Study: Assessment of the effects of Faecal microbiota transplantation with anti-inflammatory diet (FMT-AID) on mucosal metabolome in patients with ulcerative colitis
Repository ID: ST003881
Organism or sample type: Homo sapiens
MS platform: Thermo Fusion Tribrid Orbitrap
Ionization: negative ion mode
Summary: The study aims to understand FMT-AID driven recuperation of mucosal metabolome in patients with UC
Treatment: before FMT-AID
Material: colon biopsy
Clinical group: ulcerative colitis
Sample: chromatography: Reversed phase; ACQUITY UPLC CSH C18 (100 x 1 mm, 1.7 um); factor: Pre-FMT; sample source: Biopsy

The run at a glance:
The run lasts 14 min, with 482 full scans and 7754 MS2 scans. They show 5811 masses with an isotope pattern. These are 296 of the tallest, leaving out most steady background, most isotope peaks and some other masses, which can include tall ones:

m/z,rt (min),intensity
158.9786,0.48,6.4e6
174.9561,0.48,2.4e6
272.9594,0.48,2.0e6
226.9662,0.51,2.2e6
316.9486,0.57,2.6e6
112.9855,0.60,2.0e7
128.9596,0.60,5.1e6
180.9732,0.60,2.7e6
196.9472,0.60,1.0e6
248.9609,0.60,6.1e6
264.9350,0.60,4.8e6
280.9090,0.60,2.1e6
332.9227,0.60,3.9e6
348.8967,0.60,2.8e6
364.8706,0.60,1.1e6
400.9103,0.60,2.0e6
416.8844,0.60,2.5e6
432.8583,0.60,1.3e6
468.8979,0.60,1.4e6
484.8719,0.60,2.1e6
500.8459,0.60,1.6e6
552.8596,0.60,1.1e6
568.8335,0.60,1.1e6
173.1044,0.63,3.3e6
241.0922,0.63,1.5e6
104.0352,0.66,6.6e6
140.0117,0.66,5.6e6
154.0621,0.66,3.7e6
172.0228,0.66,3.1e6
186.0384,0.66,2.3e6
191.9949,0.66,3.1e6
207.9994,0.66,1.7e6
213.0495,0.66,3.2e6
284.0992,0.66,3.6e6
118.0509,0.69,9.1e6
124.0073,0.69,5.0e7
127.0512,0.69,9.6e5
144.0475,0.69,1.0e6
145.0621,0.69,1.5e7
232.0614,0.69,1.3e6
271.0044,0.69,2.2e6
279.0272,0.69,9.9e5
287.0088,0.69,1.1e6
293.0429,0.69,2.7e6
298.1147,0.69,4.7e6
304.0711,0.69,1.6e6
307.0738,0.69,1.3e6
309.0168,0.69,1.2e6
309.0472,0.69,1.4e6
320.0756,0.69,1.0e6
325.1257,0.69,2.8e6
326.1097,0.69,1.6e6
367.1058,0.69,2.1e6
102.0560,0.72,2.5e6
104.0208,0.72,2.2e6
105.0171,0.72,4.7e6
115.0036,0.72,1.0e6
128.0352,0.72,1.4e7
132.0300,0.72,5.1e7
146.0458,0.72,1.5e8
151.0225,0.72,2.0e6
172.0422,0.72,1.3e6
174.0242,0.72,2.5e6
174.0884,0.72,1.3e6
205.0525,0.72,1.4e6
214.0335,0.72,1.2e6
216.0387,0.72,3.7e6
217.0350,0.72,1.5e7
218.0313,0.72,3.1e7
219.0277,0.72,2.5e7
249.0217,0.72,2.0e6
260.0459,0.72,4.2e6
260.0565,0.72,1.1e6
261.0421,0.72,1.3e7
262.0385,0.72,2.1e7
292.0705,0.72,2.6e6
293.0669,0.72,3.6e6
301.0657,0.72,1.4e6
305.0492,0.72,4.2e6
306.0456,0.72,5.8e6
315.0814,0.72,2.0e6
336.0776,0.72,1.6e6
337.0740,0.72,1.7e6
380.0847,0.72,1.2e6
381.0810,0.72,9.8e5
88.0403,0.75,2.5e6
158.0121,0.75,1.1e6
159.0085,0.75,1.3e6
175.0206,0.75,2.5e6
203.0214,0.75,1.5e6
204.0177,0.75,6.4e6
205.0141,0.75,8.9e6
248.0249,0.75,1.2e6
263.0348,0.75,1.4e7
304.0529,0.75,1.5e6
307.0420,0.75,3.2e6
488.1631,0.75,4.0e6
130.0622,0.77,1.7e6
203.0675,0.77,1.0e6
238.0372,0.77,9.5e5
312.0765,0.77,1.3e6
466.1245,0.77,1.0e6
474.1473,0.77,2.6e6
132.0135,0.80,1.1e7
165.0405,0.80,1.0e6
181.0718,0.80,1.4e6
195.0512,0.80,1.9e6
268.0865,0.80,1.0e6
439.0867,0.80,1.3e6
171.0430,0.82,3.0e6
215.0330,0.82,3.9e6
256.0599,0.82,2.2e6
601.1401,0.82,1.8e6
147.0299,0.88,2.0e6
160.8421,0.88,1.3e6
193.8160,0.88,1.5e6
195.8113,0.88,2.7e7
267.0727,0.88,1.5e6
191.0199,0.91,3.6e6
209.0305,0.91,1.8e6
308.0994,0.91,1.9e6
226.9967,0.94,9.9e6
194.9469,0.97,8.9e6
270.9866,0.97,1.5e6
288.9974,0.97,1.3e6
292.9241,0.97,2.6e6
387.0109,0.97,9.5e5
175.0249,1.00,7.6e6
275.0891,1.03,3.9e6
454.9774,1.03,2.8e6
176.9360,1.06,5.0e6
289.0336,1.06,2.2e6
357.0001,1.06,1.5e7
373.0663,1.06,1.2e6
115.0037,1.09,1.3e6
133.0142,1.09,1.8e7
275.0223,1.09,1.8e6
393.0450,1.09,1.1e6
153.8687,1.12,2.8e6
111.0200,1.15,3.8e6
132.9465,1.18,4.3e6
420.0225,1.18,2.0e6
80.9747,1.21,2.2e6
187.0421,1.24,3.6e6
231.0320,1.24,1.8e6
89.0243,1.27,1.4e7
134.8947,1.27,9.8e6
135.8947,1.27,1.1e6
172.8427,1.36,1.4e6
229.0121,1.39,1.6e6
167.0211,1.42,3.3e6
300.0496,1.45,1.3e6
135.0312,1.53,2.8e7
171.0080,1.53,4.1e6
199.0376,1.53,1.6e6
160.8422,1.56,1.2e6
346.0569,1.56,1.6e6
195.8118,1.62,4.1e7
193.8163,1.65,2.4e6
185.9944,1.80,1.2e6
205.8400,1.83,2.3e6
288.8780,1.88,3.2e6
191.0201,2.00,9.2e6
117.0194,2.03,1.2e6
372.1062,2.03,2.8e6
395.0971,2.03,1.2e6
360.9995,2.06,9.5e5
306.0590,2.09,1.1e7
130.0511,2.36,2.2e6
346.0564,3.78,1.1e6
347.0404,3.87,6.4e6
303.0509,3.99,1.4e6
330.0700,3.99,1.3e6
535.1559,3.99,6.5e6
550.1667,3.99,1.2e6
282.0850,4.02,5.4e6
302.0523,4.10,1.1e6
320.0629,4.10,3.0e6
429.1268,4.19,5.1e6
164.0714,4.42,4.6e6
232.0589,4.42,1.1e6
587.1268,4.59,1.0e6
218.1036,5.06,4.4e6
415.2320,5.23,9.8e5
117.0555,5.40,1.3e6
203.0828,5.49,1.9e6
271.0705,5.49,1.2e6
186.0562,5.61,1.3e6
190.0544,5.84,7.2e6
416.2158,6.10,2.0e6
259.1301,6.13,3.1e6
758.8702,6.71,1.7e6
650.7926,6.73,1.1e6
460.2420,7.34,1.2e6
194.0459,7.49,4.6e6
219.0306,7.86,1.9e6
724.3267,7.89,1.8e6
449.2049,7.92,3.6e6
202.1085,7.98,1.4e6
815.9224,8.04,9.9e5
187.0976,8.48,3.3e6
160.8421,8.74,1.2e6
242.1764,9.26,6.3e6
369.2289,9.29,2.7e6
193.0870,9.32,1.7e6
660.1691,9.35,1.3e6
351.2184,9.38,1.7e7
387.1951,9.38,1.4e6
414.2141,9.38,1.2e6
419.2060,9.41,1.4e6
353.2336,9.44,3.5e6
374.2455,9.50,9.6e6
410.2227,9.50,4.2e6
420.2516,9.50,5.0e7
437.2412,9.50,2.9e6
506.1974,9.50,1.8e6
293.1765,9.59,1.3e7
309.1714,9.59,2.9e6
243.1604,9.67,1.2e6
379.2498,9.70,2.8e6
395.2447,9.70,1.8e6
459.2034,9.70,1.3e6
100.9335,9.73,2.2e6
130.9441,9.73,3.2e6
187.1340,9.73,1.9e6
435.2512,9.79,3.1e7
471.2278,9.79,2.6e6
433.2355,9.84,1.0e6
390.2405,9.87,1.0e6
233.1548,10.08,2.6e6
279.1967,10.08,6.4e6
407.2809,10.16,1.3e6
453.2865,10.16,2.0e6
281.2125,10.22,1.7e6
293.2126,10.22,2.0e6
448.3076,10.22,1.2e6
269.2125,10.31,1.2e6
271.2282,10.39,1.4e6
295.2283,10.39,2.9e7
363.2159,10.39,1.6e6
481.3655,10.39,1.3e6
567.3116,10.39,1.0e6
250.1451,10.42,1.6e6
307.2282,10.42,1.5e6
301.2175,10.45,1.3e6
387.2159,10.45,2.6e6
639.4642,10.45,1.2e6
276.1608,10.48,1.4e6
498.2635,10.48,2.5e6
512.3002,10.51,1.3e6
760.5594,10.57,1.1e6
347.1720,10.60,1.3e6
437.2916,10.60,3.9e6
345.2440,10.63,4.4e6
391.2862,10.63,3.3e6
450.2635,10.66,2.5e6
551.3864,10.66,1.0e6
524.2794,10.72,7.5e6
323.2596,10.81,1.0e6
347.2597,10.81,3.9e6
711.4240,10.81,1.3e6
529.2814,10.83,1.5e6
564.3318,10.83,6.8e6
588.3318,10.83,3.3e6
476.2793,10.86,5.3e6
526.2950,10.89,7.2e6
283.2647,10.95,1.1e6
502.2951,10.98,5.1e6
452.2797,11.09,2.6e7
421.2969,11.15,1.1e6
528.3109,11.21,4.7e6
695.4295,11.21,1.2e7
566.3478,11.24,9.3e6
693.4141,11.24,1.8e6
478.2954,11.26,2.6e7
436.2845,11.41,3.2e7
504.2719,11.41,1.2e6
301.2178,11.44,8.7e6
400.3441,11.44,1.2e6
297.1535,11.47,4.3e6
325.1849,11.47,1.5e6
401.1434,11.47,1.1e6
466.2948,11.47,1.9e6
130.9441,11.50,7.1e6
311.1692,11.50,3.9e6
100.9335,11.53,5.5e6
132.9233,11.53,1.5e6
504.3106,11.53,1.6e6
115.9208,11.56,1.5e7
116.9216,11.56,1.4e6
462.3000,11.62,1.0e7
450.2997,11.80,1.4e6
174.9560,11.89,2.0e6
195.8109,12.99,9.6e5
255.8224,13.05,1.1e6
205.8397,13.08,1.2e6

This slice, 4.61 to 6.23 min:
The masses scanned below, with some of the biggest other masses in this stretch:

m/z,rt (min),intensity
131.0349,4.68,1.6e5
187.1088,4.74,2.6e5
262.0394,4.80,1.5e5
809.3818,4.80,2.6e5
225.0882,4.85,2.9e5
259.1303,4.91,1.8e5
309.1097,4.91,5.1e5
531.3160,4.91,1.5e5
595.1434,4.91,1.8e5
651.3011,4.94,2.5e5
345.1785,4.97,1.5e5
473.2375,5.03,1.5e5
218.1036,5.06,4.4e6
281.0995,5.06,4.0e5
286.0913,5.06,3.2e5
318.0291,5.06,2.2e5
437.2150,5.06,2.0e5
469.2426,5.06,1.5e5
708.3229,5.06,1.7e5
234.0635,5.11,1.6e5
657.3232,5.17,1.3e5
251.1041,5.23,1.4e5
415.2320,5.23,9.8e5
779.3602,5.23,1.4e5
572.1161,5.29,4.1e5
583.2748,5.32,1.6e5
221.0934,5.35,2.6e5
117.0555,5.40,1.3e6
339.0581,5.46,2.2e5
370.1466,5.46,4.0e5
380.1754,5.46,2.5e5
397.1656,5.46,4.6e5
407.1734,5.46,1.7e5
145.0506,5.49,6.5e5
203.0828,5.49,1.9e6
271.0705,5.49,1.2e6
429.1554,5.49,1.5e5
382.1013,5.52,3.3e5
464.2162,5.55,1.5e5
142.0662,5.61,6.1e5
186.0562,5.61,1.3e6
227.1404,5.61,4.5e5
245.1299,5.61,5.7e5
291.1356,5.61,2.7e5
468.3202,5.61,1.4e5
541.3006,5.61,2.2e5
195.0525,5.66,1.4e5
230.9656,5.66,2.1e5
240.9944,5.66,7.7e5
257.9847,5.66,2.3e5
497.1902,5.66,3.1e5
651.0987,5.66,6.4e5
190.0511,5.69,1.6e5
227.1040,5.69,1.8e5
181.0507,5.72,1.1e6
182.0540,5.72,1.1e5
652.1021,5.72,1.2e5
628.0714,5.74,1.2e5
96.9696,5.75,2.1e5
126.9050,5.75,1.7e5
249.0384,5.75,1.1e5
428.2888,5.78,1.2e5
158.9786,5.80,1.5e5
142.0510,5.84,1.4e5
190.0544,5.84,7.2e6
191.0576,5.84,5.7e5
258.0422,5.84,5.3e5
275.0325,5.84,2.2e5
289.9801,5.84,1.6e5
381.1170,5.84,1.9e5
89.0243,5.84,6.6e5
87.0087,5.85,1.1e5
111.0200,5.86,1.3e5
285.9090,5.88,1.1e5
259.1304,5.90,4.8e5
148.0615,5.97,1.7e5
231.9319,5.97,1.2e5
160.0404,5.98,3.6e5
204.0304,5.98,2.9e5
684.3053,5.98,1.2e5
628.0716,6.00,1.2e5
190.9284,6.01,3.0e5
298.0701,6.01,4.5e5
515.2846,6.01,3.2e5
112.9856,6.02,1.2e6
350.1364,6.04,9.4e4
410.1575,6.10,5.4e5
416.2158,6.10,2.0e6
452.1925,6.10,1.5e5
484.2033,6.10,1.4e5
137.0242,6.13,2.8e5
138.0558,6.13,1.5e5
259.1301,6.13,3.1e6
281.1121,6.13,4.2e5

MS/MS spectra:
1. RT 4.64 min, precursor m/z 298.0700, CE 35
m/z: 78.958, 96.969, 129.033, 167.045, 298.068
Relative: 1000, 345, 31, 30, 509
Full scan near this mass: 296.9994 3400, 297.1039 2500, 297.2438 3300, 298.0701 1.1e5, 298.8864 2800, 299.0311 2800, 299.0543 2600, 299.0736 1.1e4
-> Likely formula C9H18NO8P ([M-H]-, ion C9H17NO8P-). (p = 0.91).
Peak formulas, by exact mass: 298.068 = C9H17NO8P- (precursor) | 96.969 = H2O4P- | 78.958 = O3P-
Ranked candidates for C9H18NO8P [M-H]-: Phosphopantothenic acid, CC(C)(COP(=O)(O)O)C(O)C(=O)NCCC(=O)O: 41% | CC(NC(=O)C(O)C(C)(C)COP(=O)(O)O)C(=O)O: 8% | not listed: 51%

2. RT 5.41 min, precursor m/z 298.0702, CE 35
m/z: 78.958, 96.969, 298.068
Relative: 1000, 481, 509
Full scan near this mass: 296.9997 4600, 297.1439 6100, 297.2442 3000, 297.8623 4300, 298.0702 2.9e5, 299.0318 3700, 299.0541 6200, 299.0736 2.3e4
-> Ion formula C9H17NO8P-; adduct and structure open. (p = 1.00).
Peak formulas, by exact mass: 298.068 = C9H17NO8P- (precursor) | 96.969 = H2O4P- | 78.958 = O3P-

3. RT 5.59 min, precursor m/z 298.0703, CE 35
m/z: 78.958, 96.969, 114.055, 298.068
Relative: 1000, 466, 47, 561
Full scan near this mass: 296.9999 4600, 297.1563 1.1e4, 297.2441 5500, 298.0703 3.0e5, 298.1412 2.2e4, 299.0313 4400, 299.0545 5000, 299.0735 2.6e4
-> Ion formula C9H17NO8P-; adduct and structure open. (p = 1.00). Likely class: Carboxylic acids and derivatives.
Peak formulas, by exact mass: 298.068 = C9H17NO8P- (precursor) | 114.055 = C5H8NO2- | 96.969 = H2O4P- | 78.958 = O3P-

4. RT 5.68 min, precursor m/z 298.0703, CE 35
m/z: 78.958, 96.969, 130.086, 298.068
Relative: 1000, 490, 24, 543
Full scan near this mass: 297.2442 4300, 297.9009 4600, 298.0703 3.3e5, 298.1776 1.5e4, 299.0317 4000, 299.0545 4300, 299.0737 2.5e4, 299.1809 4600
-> Likely formula C9H18NO8P ([M-H]-, ion C9H17NO8P-). (p = 0.99). Likely class: Carboxylic acids and derivatives.
Peak formulas, by exact mass: 298.068 = C9H17NO8P- (precursor) | 96.969 = H2O4P- | 78.958 = O3P-
Ranked candidates for C9H18NO8P [M-H]-: CC(C)CC(NC(=O)C(O)COP(=O)(O)O)C(=O)O (in silico): 8% | CCC(C)C(NC(=O)C(O)COP(=O)(O)O)C(=O)O (in silico): 6% | Phosphopantothenic acid, CC(C)(COP(=O)(O)O)C(O)C(=O)NCCC(=O)O: 6% | not listed: 80%

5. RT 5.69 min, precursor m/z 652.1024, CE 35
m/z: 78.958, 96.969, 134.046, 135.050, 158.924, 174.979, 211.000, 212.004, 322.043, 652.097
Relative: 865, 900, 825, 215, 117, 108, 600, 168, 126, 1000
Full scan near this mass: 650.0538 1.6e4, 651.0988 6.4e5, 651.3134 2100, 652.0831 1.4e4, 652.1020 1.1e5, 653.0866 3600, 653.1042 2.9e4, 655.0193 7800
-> [M-H]- of C19H26N8O14P2; a weak lead is Nc1ccn(C2OC(CO)C(OP(=O)(O)OP(=O)(O)OCC3OC(n4cnc5c(N)ncnc54)C(O)C3O)C2O)c(=O)n1 or something close to it. (p = 0.52) Likely class: Pyrimidine nucleotides. The selected precursor is its M+1 isotope peak.

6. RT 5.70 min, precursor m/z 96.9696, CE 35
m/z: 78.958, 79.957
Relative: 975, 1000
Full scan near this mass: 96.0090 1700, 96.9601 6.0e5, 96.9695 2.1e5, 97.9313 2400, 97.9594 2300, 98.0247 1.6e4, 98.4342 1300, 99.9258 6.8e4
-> Ion formula H2O4P-; adduct and structure open. Possibly formed in the source. The spectrum may be mixed.

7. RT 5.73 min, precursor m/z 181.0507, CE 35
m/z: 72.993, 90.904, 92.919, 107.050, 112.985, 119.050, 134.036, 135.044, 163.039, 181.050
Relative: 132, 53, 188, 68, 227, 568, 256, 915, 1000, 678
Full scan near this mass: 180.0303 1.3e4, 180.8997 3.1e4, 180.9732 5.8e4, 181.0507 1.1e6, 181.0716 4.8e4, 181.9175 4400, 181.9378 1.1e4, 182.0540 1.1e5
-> [M-H]-, C9H10O4, c1cc(CC(O)C(=O)O)ccc1O, Hydroxyphenyllactic acid [level 2] Could also be 4-Hydroxyphenyllactic acid (CC(O)(C(=O)O)c1ccc(O)cc1). (Phenylpropanoids and polyketides / Phenylpropanoic acids).
Peak formulas, by exact mass: 181.050 = C9H9O4- (precursor) | 163.039 = C9H7O3- | 135.044 = C8H7O2- | 134.036 = C8H6O2-• | 119.050 = C8H7O- | 107.050 = C7H7O- | 72.993 = C2HO3-

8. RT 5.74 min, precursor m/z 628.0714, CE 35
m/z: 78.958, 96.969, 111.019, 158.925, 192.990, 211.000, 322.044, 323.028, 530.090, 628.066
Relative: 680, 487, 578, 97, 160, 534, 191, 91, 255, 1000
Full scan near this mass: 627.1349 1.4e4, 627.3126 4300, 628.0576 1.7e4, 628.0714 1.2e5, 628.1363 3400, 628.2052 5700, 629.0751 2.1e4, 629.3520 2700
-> Likely formula C18H25N5O16P2 ([M-H]-, ion C18H24N5O16P2-). (p = 0.97). Likely class: Pyrimidine nucleotides.
Peak formulas, by exact mass: 628.066 = C18H24N5O16P2- (precursor) | 530.090 = C18H21N5O12P- | 211.000 = C5H8O7P- | 192.990 = C5H6O6P- | 111.019 = C4H3N2O2- | 96.969 = H2O4P- | 78.958 = O3P-
Ranked candidates for C18H25N5O16P2 [M-H]-: Nc1ccn(C2OC(COP(=O)(O)O)C(OP(=O)(O)OCC3OC(n4ccc(=O)[nH]c4=O)C(O)C3O)C2O)c(=O)n1: 27% | Nc1ccn(C2OC(COP(=O)(O)OC3C(COP(=O)(O)O)OC(n4ccc(=O)[nH]c4=O)C3O)C(O)C2O)c(=O)n1: 19% | not listed: 54%

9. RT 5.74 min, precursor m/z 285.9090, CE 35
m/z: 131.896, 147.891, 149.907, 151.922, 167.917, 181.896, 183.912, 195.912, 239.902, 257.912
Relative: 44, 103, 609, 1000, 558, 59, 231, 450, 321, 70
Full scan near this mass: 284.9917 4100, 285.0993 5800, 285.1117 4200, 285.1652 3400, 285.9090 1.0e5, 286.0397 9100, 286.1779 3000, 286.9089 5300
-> Reads as inorganic or metal-containing ion. (p = 0.80)

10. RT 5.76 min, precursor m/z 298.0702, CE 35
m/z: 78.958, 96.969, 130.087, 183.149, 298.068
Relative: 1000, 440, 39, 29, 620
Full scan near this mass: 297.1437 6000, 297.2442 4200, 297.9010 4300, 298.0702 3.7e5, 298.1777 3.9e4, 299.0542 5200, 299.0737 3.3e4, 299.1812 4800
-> Ion formula C9H17NO8P-; adduct and structure open. (p = 1.00). Likely class: Carboxylic acids and derivatives.
Peak formulas, by exact mass: 298.068 = C9H17NO8P- (precursor) | 96.969 = H2O4P- | 78.958 = O3P-

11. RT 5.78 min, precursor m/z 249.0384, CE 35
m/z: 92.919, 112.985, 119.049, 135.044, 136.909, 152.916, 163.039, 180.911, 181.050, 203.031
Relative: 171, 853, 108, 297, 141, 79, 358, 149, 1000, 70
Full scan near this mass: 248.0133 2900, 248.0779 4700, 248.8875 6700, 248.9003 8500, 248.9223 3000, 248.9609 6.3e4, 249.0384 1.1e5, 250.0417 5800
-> Comes out with scan 7, and the two masses fit one molecule, C9H10O4, as [M-H]- there and [M-H+HCOONa]- here. The ion is then C10H10NaO6-.
Peak formulas, by exact mass: 203.031 = C9H8NaO4- | 181.050 = C9H9O4- | 163.039 = C9H7O3- | 135.044 = C8H7O2- | 119.049 = C8H7O- | 112.985 = C2H2NaO4-

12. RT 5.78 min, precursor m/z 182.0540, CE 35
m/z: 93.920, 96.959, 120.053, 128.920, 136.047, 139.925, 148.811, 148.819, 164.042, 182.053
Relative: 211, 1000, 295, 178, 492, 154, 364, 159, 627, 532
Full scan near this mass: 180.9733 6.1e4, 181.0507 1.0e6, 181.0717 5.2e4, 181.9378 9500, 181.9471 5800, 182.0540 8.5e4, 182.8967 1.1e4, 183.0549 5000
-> Ion formula probably C9H9O4-. The selected precursor is its M+1 isotope peak.

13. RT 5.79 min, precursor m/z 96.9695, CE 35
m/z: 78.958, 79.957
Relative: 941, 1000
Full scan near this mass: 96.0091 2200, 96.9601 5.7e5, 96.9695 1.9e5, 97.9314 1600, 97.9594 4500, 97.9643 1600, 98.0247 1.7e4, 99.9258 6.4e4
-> Ion formula H2O4P-; adduct and structure open. Possibly formed in the source. The spectrum may be mixed.

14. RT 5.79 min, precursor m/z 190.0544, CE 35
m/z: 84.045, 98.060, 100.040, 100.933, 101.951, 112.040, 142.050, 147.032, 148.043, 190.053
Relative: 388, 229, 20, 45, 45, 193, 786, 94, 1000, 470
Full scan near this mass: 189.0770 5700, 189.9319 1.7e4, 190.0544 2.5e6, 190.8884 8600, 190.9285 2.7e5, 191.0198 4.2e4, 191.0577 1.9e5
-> C7H13NO3S, seen as [M-H]-. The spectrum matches N-acetyl-dl-methionine, C(CC(N=C(C)O)C(=O)O)SC (MSI level 2). Compound class: Carboxylic acids and derivatives.
Peak formulas, by exact mass: 190.053 = C7H12NO3S- (precursor) | 148.043 = C5H10NO2S- | 142.050 = C6H8NO3- | 112.040 = C5H6NO2- | 100.040 = C4H6NO2- | 98.060 = C5H8NO- | 84.045 = C4H6NO-

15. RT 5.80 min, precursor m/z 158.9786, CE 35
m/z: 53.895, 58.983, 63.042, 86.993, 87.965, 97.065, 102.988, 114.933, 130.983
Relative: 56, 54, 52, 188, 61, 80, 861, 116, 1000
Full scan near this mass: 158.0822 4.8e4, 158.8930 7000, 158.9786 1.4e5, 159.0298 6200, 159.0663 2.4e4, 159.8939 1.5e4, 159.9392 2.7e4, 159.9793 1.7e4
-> Likely magnesium adduct ion: MgC3H3O6-. (p = 0.86)

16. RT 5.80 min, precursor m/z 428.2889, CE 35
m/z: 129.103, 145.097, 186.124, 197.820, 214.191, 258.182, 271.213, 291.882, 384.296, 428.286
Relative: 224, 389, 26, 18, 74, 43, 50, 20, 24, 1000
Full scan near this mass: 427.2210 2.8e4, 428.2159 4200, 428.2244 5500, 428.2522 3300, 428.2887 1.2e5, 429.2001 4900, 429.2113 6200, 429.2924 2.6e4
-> Likely formula C20H39N5O5 ([M-H]-, ion C20H38N5O5-). (p = 0.97). Likely class: Polypeptides.
Peak formulas, by exact mass: 428.286 = C20H38N5O5- (precursor) | 384.296 = C19H38N5O3- | 271.213 = C13H27N4O2- | 258.182 = C12H24N3O3- | 214.191 = C11H24N3O- | 186.124 = C8H16N3O2- | 145.097 = C6H13N2O2- | 129.103 = C6H13N2O-

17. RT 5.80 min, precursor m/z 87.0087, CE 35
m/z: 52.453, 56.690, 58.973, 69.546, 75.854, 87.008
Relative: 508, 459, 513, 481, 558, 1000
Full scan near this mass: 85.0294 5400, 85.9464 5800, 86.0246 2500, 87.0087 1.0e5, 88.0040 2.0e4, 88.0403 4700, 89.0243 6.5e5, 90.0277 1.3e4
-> Ion formula probably C3H3O3-. Possibly formed in the source. Much of the strong signal is not assigned to this ion.

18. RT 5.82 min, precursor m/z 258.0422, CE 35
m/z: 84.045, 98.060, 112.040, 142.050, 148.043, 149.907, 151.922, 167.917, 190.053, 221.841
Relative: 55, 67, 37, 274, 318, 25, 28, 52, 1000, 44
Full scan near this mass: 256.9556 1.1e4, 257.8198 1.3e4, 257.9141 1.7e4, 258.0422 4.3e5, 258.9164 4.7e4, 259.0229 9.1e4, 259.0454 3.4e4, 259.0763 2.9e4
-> Elutes with scan 14, and the two masses fit one molecule, C7H13NO3S, as [M-H]- there and [M-H+HCOONa]- here. [M-H+HCOONa]- of C7H13NO3S, probably N-acetyl-dl-methionine, CSCCC(NC(C)=O)C(=O)O. (p = 0.88). Likely class: Carboxylic acids and derivatives. Another ion of the same compound would help confirm this.
Peak formulas, by exact mass: 190.053 = C7H12NO3S- | 148.043 = C5H10NO2S- | 142.050 = C6H8NO3- | 98.060 = C5H8NO- | 84.045 = C4H6NO-

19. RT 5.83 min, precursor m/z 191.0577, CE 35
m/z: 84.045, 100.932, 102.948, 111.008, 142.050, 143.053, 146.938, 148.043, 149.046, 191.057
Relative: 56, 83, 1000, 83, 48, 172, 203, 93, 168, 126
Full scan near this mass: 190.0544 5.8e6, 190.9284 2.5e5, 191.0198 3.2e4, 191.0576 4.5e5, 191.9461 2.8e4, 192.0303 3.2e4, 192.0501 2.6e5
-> Ion formula probably C7H12NO3S-. The selected precursor is its M+1 isotope peak.

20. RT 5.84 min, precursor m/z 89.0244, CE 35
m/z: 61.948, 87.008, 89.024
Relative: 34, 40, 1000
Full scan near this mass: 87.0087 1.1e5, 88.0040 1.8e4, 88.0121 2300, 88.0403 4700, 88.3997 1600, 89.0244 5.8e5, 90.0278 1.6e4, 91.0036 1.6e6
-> Ion formula C3H5O3-; adduct and structure open. A better scan would help confirm this.

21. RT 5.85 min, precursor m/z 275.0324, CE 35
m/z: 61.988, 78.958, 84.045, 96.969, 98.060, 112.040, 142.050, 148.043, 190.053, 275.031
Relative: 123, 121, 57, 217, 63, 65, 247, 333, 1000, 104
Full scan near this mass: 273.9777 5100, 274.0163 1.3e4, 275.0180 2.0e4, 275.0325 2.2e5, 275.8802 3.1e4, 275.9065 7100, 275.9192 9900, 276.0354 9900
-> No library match. No confident formula.

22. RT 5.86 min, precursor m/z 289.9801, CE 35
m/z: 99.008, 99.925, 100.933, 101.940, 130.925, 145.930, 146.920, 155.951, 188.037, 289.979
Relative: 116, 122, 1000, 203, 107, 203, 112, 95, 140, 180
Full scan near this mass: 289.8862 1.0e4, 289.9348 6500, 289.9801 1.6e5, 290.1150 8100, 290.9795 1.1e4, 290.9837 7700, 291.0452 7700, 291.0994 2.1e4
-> Reads as inorganic or metal-containing ion. (p = 0.80)

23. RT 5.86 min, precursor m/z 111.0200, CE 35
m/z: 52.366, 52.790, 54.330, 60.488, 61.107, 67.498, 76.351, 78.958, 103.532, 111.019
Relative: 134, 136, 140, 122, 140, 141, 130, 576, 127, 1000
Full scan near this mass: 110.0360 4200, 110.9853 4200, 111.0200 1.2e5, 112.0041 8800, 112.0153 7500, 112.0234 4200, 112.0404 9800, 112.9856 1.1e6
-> Ion formula probably C4H3N2O2-. A better scan would help confirm this. Much of the strong signal is not assigned to this ion.

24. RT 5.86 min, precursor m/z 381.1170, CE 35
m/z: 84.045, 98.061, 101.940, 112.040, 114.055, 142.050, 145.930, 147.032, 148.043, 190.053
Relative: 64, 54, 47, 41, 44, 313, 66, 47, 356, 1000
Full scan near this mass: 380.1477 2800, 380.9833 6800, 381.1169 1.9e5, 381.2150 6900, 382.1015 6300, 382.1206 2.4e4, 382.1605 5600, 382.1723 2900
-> Comes out with scan 14, and together they fit one molecule, C7H13NO3S, as [M-H]- there and [2M-H]- here. The ion is then C14H25N2O6S2-.
Peak formulas, by exact mass: 190.053 = C7H12NO3S- | 148.043 = C5H10NO2S- | 142.050 = C6H8NO3- | 114.055 = C5H8NO2- | 112.040 = C5H6NO2- | 98.061 = C5H8NO- | 84.045 = C4H6NO-

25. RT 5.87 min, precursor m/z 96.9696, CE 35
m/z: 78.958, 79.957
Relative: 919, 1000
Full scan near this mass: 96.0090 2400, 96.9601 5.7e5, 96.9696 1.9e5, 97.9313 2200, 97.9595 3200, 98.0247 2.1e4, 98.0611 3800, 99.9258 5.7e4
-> Ion formula H2O4P-; adduct and structure open. Possibly formed in the source. The spectrum may be mixed.

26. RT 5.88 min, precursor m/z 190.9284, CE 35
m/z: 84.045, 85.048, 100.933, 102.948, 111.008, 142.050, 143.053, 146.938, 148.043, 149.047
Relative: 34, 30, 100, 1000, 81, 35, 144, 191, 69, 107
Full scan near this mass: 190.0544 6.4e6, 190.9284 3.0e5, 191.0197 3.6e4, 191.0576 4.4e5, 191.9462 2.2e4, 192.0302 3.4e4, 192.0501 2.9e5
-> Reads as inorganic or metal-containing ion. A better scan would help confirm this. (p = 0.78) The spectrum may be mixed.

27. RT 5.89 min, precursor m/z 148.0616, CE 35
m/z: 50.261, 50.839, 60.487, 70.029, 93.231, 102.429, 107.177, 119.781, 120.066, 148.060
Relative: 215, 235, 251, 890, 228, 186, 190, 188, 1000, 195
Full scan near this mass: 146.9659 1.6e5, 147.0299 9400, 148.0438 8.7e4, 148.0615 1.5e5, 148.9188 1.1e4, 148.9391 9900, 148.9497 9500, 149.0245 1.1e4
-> Ion formula probably C5H10NO4-. (p = 0.64).
Peak formulas, by exact mass: 148.060 = C5H10NO4- (precursor) | 120.066 = C4H10NO3- | 70.029 = C3H4NO-
Ranked candidates for C5H11NO4 [M-H]-: N-[1,3-dihydroxy-2-(hydroxymethyl)propan-2-yl]formamide, O=CNC(CO)(CO)CO: 19% | N-(2,3,4-trihydroxybutyl)formamide, O=CNCC(O)C(O)CO: 4% | not listed: 77%

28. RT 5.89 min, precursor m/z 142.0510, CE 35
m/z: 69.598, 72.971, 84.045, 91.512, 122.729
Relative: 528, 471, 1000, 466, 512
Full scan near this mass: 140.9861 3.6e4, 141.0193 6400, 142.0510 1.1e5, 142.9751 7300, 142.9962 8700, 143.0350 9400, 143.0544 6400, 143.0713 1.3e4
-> Ion formula probably C6H8NO3-. A better scan would help confirm this. Much of the strong signal is not assigned to this ion.

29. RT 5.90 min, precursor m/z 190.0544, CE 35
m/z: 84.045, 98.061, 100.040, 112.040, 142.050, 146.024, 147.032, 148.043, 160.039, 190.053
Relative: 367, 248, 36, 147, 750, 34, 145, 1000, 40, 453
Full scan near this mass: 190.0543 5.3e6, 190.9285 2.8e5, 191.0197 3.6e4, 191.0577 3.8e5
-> Level 2: N-acetyl-dl-methionine | C7H13NO3S | [M-H]- | C(CSC)C(N=C(C)O)C(=O)O. (Carboxylic acids and derivatives).
Peak formulas, by exact mass: 190.053 = C7H12NO3S- (precursor) | 148.043 = C5H10NO2S- | 142.050 = C6H8NO3- | 112.040 = C5H6NO2- | 100.040 = C4H6NO2- | 98.061 = C5H8NO- | 84.045 = C4H6NO-

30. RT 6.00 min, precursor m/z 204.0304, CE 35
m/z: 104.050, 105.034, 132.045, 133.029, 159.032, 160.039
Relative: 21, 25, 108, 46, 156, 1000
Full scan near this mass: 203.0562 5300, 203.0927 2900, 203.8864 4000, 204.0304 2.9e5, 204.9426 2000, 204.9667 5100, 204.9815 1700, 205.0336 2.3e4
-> Likely formula C10H7NO4 ([M-H]-, ion C10H6NO4-). (p = 0.99).
Peak formulas, by exact mass: 160.039 = C9H6NO2- | 159.032 = C9H5NO2-• | 133.029 = C8H5O2- | 132.045 = C8H6NO-

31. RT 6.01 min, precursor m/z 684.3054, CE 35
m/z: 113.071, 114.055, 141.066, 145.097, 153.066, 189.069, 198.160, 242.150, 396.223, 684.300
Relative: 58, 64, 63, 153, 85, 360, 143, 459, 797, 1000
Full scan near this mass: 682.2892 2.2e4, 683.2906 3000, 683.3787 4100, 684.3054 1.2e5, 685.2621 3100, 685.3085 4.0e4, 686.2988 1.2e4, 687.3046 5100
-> Likely formula C29H47N7O10S ([M-H]-, ion C29H46N7O10S-). (p = 0.92). Likely class: Polypeptides.
Peak formulas, by exact mass: 684.300 = C29H46N7O10S- (precursor) | 242.150 = C11H20N3O3- | 198.160 = C10H20N3O- | 153.066 = C7H9N2O2- | 145.097 = C6H13N2O2- | 141.066 = C6H9N2O2- | 114.055 = C5H8NO2- | 113.071 = C5H9N2O-
Ranked candidates for C29H47N7O10S [M-H]-: CSCCC(NC(C)=O)C(=O)NC(CC(=O)O)C(=O)N1CCCC1C(=O)NCC(=O)N1CCCC1C(=O)NC(CCCCN)C(=O)O (in silico): 19% | not listed: 81%

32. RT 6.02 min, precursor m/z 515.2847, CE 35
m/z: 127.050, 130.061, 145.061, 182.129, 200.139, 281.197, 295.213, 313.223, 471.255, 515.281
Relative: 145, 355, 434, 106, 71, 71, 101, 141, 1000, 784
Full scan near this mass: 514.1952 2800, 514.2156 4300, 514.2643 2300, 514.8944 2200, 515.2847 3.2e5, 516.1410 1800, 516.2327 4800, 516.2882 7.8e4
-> Likely formula C22H40N6O8 ([M-H]-, ion C22H39N6O8-). (p = 0.99). Likely class: Carboxylic acids and derivatives.
Peak formulas, by exact mass: 515.281 = C22H39N6O8- (precursor) | 471.255 = C20H35N6O7- | 313.223 = C15H29N4O3- | 295.213 = C15H27N4O2- | 281.197 = C14H25N4O2- | 200.139 = C9H18N3O2- | 182.129 = C9H16N3O- | 145.061 = C5H9N2O3- | 130.061 = C4H8N3O2- | 127.050 = C5H7N2O2-

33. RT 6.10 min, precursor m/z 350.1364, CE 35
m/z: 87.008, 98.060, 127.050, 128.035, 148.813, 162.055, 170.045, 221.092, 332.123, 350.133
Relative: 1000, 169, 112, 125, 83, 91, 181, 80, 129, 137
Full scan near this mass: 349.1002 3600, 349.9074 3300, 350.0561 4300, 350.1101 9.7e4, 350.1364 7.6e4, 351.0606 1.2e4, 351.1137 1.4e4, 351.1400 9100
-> Likely formula C16H21N3O6 ([M-H]-, ion C16H20N3O6-). (p = 0.98).
Peak formulas, by exact mass: 350.133 = C16H20N3O6- (precursor) | 332.123 = C16H18N3O5- | 221.092 = C11H13N2O3- | 170.045 = C7H8NO4- | 162.055 = C9H8NO2- | 128.035 = C5H6NO3- | 127.050 = C5H7N2O2- | 98.060 = C5H8NO- | 87.008 = C3H3O3-
Ranked candidates for C16H21N3O6 [M-H]-: Glu-Phe-Gly, NC(CCC(=O)O)C(=O)NC(Cc1ccccc1)C(=O)NCC(=O)O: 13% | not listed: 87%

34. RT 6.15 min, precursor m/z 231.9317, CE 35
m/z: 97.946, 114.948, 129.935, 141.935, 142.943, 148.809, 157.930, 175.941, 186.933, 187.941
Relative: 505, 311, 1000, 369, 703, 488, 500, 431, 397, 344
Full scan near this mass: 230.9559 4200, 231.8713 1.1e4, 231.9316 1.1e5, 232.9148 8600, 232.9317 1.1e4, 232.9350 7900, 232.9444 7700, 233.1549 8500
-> Reads as inorganic or metal-containing ion. (p = 0.80)

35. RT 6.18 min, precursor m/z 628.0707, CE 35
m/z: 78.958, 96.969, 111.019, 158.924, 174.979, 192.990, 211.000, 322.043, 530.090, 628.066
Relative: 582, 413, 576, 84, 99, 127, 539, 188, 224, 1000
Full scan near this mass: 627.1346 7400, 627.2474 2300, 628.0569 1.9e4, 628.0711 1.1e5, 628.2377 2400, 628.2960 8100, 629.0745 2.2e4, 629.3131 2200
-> Likely formula C18H25N5O16P2 ([M-H]-, ion C18H24N5O16P2-). (p = 0.97). Likely class: Pyrimidine nucleotides.
Peak formulas, by exact mass: 628.066 = C18H24N5O16P2- (precursor) | 530.090 = C18H21N5O12P- | 322.043 = C9H13N3O8P- | 211.000 = C5H8O7P- | 192.990 = C5H6O6P- | 174.979 = C5H4O5P- | 111.019 = C4H3N2O2- | 96.969 = H2O4P- | 78.958 = O3P-
Ranked candidates for C18H25N5O16P2 [M-H]-: Nc1ccn(C2OC(COP(=O)(O)O)C(OP(=O)(O)OCC3OC(n4ccc(=O)[nH]c4=O)C(O)C3O)C2O)c(=O)n1: 27% | Nc1ccn(C2OC(COP(=O)(O)OC3C(COP(=O)(O)O)OC(n4ccc(=O)[nH]c4=O)C3O)C(O)C2O)c(=O)n1: 19% | not listed: 54%

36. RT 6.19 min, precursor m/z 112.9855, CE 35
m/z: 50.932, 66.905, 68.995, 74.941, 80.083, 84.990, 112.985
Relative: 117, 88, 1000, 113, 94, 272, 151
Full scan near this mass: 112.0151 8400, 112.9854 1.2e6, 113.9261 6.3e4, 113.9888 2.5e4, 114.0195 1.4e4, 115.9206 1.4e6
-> Ion formula probably C2F3O2-. (p = 0.71). Likely class: Carboxylic acids and derivatives.
Peak formulas, by exact mass: 112.985 = C2F3O2- (precursor) | 84.990 = CF3O- | 68.995 = CF3-

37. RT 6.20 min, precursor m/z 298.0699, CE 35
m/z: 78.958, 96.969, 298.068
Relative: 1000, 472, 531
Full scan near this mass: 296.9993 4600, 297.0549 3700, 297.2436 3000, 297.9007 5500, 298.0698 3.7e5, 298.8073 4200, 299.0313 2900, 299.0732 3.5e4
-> Tentatively O=C(O)C1CCCN1CC(O)C(O)COP(=O)(O)O (C9H18NO8P, [M-H]-). (p = 0.60). Likely class: Carboxylic acids and derivatives.
Peak formulas, by exact mass: 298.068 = C9H17NO8P- (precursor) | 96.969 = H2O4P- | 78.958 = O3P-
Ranked candidates for C9H18NO8P [M-H]-: O=C(O)C1CCCN1CC(O)C(O)COP(=O)(O)O: 60% | Phosphopantothenic acid, CC(C)(COP(=O)(O)O)C(O)C(=O)NCCC(=O)O: 3% | not listed: 37%

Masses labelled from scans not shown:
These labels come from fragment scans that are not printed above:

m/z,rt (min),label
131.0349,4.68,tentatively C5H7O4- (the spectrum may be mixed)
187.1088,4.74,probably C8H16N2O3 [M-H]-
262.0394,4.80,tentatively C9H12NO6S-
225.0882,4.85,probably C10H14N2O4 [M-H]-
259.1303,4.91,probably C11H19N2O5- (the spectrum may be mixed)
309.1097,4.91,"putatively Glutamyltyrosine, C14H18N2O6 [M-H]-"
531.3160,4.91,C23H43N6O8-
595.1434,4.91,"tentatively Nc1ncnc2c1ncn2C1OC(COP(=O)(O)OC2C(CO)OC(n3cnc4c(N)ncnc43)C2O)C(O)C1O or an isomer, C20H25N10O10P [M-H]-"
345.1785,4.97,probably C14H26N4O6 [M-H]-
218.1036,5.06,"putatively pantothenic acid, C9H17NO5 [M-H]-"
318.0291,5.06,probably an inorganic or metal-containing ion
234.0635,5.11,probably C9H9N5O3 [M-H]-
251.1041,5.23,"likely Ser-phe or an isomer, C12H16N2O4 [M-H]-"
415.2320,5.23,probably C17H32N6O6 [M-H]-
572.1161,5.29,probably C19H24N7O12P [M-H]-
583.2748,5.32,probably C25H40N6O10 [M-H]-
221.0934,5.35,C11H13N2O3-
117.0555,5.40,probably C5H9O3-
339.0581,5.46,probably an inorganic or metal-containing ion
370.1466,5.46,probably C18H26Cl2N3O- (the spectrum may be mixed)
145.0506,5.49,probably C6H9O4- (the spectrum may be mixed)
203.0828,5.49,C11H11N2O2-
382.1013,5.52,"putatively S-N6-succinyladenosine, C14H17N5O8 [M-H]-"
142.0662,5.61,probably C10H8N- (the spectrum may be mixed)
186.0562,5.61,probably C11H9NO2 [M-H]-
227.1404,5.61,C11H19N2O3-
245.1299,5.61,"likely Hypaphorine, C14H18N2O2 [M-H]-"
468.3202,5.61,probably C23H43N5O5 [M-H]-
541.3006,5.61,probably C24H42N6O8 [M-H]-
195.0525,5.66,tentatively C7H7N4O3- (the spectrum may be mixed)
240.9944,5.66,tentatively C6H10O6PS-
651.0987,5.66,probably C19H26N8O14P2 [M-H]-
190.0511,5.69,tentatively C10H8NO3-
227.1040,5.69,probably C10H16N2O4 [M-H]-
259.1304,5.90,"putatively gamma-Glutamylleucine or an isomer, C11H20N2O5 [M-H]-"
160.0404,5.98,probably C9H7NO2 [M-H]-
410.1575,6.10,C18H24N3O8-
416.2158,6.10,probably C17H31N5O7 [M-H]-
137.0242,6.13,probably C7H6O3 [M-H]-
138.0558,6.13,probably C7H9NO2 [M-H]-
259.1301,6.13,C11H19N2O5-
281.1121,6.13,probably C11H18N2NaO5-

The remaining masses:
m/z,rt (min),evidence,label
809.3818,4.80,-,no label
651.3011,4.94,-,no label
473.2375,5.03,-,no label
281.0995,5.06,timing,probably [M+NO3]- of the molecule that gives 218.1036 (putatively pantothenic acid)
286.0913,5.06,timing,probably [M-H+HCOONa]- of the molecule that gives 218.1036 (putatively pantothenic acid)
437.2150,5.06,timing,probably [2M-H]- of the molecule that gives 218.1036 (putatively pantothenic acid)
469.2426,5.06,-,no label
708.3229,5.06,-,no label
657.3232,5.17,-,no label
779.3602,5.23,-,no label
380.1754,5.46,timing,probably [M+HCOO]- of the molecule that gives 370.1466 (C18H26ClN3O)
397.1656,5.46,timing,probably [M+NO3]- of the molecule that gives 370.1466 (C18H26ClN3O)
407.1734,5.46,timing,probably [2M-H]- of the molecule that gives 203.0828 (C11H12N2O2)
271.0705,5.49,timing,probably [M-H+HCOONa]- of the molecule that gives 203.0828 (C11H12N2O2)
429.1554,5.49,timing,probably [2M+Na-2H]- of the molecule that gives 203.0828 (C11H12N2O2)
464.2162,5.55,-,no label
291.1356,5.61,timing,probably [M+HCOO]- of the molecule that gives 245.1299 (likely Hypaphorine)
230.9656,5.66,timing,probably [M+Cl]- of the molecule that gives 240.9944 (tentatively C5H9O4PS)
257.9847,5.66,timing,probably [M+NO3]- of the molecule that gives 240.9944 (tentatively C5H9O4PS)
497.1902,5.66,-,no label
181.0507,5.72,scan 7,"putatively Hydroxyphenyllactic acid or an isomer, C9H10O4 [M-H]-"
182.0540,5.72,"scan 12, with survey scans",probably an isotope peak of 181.0507
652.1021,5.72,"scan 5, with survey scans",probably an isotope peak of 651.0987
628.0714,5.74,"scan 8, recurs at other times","probably C18H25N5O16P2 [M-H]- (perhaps background, or a peak's tail)"
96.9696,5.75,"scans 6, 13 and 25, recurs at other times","probably H2O4P- (the spectrum may be mixed) (perhaps background, or a peak's tail)"
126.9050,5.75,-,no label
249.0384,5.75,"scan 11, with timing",probably [M-H+HCOONa]- of the molecule that gives 181.0507 (putatively Hydroxyphenyllactic acid or an isomer)
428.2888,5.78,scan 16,probably C20H39N5O5 [M-H]-
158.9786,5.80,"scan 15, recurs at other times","probably a magnesium adduct ion (perhaps background, or a peak's tail)"
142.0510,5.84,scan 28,tentatively C6H8NO3- (the spectrum may be mixed)
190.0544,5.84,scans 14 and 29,"putatively N-acetyl-dl-methionine, C7H13NO3S [M-H]-"
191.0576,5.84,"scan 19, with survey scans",probably an isotope peak of 190.0544
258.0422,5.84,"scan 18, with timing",probably [M-H+HCOONa]- of the molecule that gives 190.0544 (putatively N-acetyl-dl-methionine)
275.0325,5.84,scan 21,no label
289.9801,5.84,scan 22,probably an inorganic or metal-containing ion
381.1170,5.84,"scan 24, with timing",probably [2M-H]- of the molecule that gives 190.0544 (putatively N-acetyl-dl-methionine)
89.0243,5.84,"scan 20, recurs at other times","probably C3H5O3- (perhaps background, or a peak's tail)"
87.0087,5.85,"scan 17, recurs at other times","tentatively C3H3O3- (the spectrum may be mixed) (perhaps background, or a peak's tail)"
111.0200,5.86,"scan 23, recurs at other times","tentatively C4H3N2O2- (the spectrum may be mixed) (perhaps background, or a peak's tail)"
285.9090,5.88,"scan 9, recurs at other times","probably an inorganic or metal-containing ion (perhaps background, or a peak's tail)"
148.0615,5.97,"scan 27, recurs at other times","tentatively C5H10NO4- (perhaps background, or a peak's tail)"
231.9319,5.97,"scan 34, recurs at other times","probably an inorganic or metal-containing ion (perhaps background, or a peak's tail)"
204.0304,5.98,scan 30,probably C10H7NO4 [M-H]-
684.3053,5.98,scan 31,probably C29H47N7O10S [M-H]-
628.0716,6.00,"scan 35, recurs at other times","probably C18H25N5O16P2 [M-H]- (perhaps background, or a peak's tail)"
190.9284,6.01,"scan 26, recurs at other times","probably an inorganic or metal-containing ion (perhaps background, or a peak's tail)"
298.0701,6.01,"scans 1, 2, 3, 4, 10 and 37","tentatively O=C(O)C1CCCN1CC(O)C(O)COP(=O)(O)O, C9H18NO8P [M-H]-"
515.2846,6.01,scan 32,probably C22H40N6O8 [M-H]-
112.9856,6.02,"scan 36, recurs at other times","tentatively C2F3O2- (perhaps background, or a peak's tail)"
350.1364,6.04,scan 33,probably C16H21N3O6 [M-H]-
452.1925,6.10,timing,probably [M+Cl]- of the molecule that gives 416.2158 (C17H31N5O7)
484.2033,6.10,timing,probably [M-H+HCOONa]- of the molecule that gives 416.2158 (C17H31N5O7)

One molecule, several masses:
- At 5.06 min, 4 masses probably come from one molecule, putatively pantothenic acid (C9H17NO5): 218.1036 [M-H]-, 281.0995 [M+NO3]-, 286.0913 [M-H+HCOONa]- and 437.2150 [2M-H]-.
- At 5.46 min, 3 masses probably come from one molecule, C18H26ClN3O: 370.1466 [M+Cl]-, 380.1754 [M+HCOO]- and 397.1656 [M+NO3]-.
- At 5.49 min, 4 masses probably come from one molecule, C11H12N2O2: 203.0828 [M-H]-, 271.0705 [M-H+HCOONa]-, 407.1734 [2M-H]- and 429.1554 [2M+Na-2H]-.
- At 5.61 min, 2 masses probably come from one molecule, likely Hypaphorine (C14H18N2O2): 245.1299 [M-H]- and 291.1356 [M+HCOO]-.
- At 5.66 min, 3 masses probably come from one molecule, C5H9O4PS: 240.9944 [M+HCOO]-, 230.9656 [M+Cl]- and 257.9847 [M+NO3]-.
- At 5.72 min, 2 masses probably come from one molecule, putatively Hydroxyphenyllactic acid or an isomer (C9H10O4): 181.0507 [M-H]- and 249.0384 [M-H+HCOONa]-.
- At 5.84 min, 3 masses probably come from one molecule, putatively N-acetyl-dl-methionine (C7H13NO3S): 190.0544 [M-H]-, 258.0422 [M-H+HCOONa]- and 381.1170 [2M-H]-.
- At 6.10 min, 3 masses probably come from one molecule, C17H31N5O7: 416.2158 [M-H]-, 452.1925 [M+Cl]- and 484.2033 [M-H+HCOONa]-.